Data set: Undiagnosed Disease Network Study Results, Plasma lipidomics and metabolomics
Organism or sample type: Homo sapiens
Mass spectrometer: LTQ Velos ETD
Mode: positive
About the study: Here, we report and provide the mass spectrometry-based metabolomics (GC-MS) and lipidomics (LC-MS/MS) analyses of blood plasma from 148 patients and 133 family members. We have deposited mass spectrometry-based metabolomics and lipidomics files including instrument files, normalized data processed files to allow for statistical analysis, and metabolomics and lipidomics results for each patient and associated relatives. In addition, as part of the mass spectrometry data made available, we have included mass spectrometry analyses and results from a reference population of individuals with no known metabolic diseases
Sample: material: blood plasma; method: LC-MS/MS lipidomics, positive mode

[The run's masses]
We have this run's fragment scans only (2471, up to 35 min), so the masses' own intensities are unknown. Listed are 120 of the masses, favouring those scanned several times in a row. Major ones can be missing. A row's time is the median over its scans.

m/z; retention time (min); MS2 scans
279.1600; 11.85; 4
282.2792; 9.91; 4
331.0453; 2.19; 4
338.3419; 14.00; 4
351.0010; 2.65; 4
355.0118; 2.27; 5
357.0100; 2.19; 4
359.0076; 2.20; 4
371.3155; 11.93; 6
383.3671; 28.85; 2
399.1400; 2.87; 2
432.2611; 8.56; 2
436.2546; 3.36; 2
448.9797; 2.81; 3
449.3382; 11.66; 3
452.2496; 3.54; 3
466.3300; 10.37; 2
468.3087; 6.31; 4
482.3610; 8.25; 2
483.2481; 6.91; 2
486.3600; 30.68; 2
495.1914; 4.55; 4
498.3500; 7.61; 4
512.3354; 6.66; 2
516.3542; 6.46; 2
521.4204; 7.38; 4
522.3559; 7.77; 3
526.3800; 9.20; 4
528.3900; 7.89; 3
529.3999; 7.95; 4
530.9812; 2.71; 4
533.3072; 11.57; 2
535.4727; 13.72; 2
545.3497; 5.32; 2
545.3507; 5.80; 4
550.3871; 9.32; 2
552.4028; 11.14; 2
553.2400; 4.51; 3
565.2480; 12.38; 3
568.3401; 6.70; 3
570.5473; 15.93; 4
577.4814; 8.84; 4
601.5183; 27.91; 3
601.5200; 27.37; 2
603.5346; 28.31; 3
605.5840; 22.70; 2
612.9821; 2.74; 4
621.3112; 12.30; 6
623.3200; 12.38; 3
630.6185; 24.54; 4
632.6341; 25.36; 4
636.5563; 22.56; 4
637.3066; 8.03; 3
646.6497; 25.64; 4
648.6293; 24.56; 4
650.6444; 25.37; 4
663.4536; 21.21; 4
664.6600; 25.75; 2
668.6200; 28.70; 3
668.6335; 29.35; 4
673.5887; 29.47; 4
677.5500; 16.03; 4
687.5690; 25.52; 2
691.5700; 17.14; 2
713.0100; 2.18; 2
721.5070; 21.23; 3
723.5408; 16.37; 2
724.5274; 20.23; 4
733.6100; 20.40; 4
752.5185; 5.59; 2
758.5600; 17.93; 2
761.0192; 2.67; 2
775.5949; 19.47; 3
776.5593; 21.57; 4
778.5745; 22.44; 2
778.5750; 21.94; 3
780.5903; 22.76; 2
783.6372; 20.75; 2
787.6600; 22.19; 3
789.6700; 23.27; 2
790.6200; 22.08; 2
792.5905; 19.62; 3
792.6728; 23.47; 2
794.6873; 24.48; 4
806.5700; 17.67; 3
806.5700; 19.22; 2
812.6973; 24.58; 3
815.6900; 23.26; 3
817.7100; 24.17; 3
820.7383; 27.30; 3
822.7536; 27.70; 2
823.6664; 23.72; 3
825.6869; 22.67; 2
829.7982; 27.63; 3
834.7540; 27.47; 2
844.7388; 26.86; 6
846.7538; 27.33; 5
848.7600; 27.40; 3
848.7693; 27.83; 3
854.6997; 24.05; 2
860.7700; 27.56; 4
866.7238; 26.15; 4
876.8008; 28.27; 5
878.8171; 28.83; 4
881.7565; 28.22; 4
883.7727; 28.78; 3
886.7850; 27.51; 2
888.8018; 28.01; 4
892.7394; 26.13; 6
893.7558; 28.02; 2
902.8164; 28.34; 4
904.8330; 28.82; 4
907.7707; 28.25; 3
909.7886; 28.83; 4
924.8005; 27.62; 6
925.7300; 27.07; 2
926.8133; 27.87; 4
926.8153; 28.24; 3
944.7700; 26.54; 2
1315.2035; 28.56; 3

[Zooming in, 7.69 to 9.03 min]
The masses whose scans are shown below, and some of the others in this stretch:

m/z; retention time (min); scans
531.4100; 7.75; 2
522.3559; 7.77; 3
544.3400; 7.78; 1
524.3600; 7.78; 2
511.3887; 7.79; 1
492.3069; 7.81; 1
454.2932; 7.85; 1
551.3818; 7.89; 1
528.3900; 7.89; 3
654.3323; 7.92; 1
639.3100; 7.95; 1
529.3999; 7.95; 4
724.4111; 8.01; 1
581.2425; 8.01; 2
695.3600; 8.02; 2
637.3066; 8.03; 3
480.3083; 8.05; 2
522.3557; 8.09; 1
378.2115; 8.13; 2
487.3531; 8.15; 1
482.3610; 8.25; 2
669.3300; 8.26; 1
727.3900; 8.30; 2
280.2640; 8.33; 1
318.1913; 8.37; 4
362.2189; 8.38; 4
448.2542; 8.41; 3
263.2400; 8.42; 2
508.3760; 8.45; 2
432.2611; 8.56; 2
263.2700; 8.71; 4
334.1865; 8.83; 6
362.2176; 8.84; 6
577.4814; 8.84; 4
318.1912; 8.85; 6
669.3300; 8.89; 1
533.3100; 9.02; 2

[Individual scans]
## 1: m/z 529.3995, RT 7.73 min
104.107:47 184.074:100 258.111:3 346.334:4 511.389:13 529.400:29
Losses from the precursor: H2O to 511.389. By mass alone: 104.107 C5H14NO+. Tentative formulas, best first: C25H58N2O7P+, score 0.13. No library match.

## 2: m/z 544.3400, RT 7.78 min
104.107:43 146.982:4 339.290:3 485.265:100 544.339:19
Probably LPC 18:1, C26H52NO7P, as [M+Na]+. Another ion of the same compound would help confirm this.
Annotated peaks: 104.107 C5H14NO+; 146.982 C2H5NaO4P+; 485.265 C23H43NaO7P+; 544.339 C26H52NNaO7P+ (precursor)

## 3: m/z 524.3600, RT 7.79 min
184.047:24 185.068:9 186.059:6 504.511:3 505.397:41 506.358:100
Tentative composition C26H53NO7P+. What was isolated is the M+2 isotope of that ion.

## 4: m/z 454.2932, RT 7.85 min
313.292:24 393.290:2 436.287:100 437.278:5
Ion formula C21H45NO7P+; adduct and structure open. This scan alone may not settle the call.

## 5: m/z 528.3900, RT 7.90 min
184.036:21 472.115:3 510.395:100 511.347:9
Tentative composition C29H54NO7+. This scan alone may not settle the call. Some main peaks are unassigned, so the spectrum may be mixed.

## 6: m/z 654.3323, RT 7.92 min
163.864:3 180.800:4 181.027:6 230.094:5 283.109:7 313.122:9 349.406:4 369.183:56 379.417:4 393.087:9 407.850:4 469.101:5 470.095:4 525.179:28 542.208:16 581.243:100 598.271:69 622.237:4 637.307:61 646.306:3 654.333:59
Tentative composition C33H54NO8P2+. This scan alone may not settle the call.
Annotated peaks: 181.027 C5H10O5P+; 230.094 C10H17NO3P+; 283.109 C14H20O4P+; 313.122 C22H17O2+; 369.183 C19H30O5P+; 393.087 C15H23O8P2+; 525.179 C25H35O8P2+; 542.208 C25H38NO8P2+; 581.243 C29H43O8P2+; 598.271 C29H46NO8P2+; 637.307 C33H51O8P2+; 654.333 C33H54NO8P2+ (precursor)

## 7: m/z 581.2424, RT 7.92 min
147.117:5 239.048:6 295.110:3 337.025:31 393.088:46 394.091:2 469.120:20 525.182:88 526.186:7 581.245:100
Losses from the precursor: C4H8 to 525.182. By mass alone: 147.117 C11H15+. No formula scored well. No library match.

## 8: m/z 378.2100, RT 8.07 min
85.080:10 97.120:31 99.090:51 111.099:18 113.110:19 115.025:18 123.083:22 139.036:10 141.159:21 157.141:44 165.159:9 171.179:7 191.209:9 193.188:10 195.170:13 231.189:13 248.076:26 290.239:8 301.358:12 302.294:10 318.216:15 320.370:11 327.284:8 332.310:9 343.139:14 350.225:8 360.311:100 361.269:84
Tentative composition C17H32NO8+. This scan alone may not settle the call.

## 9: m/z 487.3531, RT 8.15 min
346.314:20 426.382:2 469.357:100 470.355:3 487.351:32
Tentative composition C29H47N2O4+. This scan alone may not settle the call. Some main peaks are unassigned, so the spectrum may be mixed.

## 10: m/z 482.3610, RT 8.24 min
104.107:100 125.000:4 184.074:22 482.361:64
Probably LPC O-16:0, C24H52NO6P, as [M+H]+.
Annotated peaks: 104.107 C5H14NO+; 184.074 C5H15NO4P+; 482.361 C24H53NO6P+ (precursor)

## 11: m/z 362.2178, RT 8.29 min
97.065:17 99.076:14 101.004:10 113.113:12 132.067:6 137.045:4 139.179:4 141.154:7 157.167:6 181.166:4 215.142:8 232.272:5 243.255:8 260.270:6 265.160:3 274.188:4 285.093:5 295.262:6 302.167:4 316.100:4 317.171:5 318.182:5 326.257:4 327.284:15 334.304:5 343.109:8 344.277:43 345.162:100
Ion formula C17H32NO7+; adduct and structure open. This scan alone may not settle the call.

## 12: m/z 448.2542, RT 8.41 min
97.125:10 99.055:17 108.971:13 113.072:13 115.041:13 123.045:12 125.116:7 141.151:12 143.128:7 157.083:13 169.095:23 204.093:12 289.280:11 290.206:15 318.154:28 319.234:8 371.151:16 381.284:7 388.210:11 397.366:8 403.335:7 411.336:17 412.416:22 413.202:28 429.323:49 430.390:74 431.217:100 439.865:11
By mass alone: 143.128 C6H15N4+, 123.045 C7H7O2+, 113.072 C5H9N2O+. No formula scored well. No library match.

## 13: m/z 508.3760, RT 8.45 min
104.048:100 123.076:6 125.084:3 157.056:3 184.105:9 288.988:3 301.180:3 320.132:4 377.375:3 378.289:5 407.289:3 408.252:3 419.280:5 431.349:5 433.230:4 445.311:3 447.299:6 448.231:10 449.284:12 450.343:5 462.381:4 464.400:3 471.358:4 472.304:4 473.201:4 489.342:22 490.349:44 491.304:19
Tentative composition C26H55NO6P+.

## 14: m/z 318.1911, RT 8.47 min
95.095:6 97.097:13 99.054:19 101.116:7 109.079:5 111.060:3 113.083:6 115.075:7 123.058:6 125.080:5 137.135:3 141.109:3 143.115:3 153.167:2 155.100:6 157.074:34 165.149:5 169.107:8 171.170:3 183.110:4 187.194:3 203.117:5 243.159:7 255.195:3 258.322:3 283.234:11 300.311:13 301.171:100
Ion formula C15H28NO6+; adduct and structure open. This scan alone may not settle the call.

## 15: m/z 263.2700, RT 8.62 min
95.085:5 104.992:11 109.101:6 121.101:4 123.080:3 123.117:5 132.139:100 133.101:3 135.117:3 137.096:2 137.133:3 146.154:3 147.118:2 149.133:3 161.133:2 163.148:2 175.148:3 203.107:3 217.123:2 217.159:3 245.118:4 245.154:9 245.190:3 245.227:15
Tentative composition C14H35N2O2+.
Annotated peaks: 95.085 C7H11+; 109.101 C8H13+; 123.117 C9H15+; 132.139 C7H18NO+

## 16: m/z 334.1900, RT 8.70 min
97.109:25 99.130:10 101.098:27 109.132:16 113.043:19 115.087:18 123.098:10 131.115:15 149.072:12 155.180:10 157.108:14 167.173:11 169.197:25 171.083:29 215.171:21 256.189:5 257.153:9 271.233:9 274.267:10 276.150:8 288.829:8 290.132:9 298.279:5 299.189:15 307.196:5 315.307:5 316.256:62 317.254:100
By mass alone: 157.108 C6H13N4O+, 115.087 C5H11N2O+. No formula scored well. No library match.

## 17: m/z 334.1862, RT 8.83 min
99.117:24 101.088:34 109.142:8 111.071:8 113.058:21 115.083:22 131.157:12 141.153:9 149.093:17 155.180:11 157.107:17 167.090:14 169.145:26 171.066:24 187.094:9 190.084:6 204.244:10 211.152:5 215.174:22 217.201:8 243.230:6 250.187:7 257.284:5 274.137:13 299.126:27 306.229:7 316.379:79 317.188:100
Ion formula C15H28NO7+; adduct and structure open. This scan alone may not settle the call.

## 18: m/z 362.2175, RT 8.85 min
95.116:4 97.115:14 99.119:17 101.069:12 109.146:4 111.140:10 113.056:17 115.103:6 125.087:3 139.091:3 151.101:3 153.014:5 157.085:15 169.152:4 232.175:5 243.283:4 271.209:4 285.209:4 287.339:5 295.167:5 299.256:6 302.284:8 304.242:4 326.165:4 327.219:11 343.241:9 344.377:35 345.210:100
Ion formula C17H32NO7+; adduct and structure open. This scan alone may not settle the call.

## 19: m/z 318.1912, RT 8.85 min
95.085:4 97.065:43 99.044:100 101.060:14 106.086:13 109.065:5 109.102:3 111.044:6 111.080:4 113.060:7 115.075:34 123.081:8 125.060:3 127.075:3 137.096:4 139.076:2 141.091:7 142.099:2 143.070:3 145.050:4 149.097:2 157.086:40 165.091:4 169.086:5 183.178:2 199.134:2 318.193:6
Ion C15H28NO6+, likely [M+NH4]+ of C15H24O6; structure open.
Annotated peaks: 97.065 C6H9O+; 99.044 C5H7O2+; 101.060 C5H9O2+; 109.065 C7H9O+; 111.044 C6H7O2+; 111.080 C7H11O+; 113.060 C6H9O2+; 115.075 C6H11O2+; 123.081 C8H11O+; 137.096 C9H13O+; 141.091 C8H13O2+; 145.050 C6H9O4+; 157.086 C8H13O3+; 169.086 C9H13O3+; 318.193 C15H28NO6+ (precursor)
Chance of each structure for C15H24O6 [M+NH4]+: 0.11 CC=COC1C(C2COC(C)(C)O2)OC2OC(C)(C)OC21; 0.89 not listed

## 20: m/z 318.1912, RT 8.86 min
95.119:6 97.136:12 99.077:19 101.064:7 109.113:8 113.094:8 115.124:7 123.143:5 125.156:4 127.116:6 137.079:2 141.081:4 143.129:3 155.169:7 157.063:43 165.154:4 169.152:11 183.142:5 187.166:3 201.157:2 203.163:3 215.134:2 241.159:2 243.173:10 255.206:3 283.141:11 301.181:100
Ion formula C15H28NO6+; adduct and structure open. This scan alone may not settle the call. Some main peaks are unassigned, so the spectrum may be mixed.

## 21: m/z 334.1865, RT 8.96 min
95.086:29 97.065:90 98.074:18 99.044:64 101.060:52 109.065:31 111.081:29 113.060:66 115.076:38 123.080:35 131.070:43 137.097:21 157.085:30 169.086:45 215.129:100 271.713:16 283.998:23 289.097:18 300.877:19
Tentative composition C15H28NO7+. The call may need more than this one scan.
Annotated peaks: 95.086 C7H11+; 97.065 C6H9O+; 99.044 C5H7O2+; 101.060 C5H9O2+; 109.065 C7H9O+; 111.081 C7H11O+; 113.060 C6H9O2+; 115.076 C6H11O2+; 123.080 C8H11O+; 131.070 C6H11O3+; 137.097 C9H13O+; 169.086 C9H13O3+; 215.129 C11H19O4+

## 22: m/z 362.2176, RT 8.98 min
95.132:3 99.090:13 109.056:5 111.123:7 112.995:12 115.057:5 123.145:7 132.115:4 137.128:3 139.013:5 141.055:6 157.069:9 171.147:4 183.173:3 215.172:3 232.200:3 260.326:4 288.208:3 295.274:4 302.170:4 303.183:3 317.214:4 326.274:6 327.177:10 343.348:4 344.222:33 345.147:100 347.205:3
Ion formula C17H32NO7+; adduct and structure open. This scan alone may not settle the call.

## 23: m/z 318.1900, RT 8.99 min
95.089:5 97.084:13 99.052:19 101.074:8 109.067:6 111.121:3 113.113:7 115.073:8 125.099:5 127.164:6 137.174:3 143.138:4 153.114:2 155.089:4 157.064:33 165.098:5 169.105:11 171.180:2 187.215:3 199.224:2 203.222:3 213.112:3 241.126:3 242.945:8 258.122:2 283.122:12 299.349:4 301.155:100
Ion formula C15H28NO6+; adduct and structure open. This scan alone may not settle the call.

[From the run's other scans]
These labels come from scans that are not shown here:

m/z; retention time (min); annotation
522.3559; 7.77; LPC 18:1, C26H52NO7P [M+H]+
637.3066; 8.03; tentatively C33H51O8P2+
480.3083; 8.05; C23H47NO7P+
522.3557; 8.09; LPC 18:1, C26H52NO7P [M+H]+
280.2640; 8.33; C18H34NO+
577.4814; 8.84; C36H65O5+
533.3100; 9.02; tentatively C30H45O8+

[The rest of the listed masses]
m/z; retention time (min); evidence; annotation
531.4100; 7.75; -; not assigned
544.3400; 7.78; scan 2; likely LPC 18:1, C26H52NO7P [M+Na]+
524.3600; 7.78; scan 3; perhaps an isotope peak of C26H53NO7P+
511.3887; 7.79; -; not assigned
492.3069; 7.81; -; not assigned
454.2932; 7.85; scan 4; probably C21H45NO7P+
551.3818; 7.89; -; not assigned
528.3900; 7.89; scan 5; tentatively C29H54NO7+ (the spectrum may be mixed)
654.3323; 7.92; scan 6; tentatively C33H54NO8P2+
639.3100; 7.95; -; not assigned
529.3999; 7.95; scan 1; not assigned
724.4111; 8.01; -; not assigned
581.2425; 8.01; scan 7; not assigned
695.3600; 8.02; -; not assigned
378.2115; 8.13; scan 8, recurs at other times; tentatively C17H32NO8+ (perhaps background, or a peak's tail)
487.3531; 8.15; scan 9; tentatively C29H47N2O4+ (the spectrum may be mixed)
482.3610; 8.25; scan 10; likely LPC O-16:0, C24H52NO6P [M+H]+
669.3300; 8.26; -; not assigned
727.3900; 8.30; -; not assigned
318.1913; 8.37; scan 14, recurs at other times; probably C15H28NO6+ (perhaps background, or a peak's tail)
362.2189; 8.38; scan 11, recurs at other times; probably C17H32NO7+ (perhaps background, or a peak's tail)
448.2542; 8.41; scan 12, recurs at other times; not assigned (perhaps background, or a peak's tail)
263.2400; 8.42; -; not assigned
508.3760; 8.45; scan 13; tentatively C26H55NO6P+
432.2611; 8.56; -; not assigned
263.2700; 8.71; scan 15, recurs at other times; tentatively C14H35N2O2+ (perhaps background, or a peak's tail)
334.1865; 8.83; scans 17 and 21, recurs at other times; probably C15H28NO7+ (perhaps background, or a peak's tail)
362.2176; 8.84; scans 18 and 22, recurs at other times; probably C17H32NO7+ (perhaps background, or a peak's tail)
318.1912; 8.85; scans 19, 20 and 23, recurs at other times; probably C15H24O6 [M+NH4]+ (perhaps background, or a peak's tail)
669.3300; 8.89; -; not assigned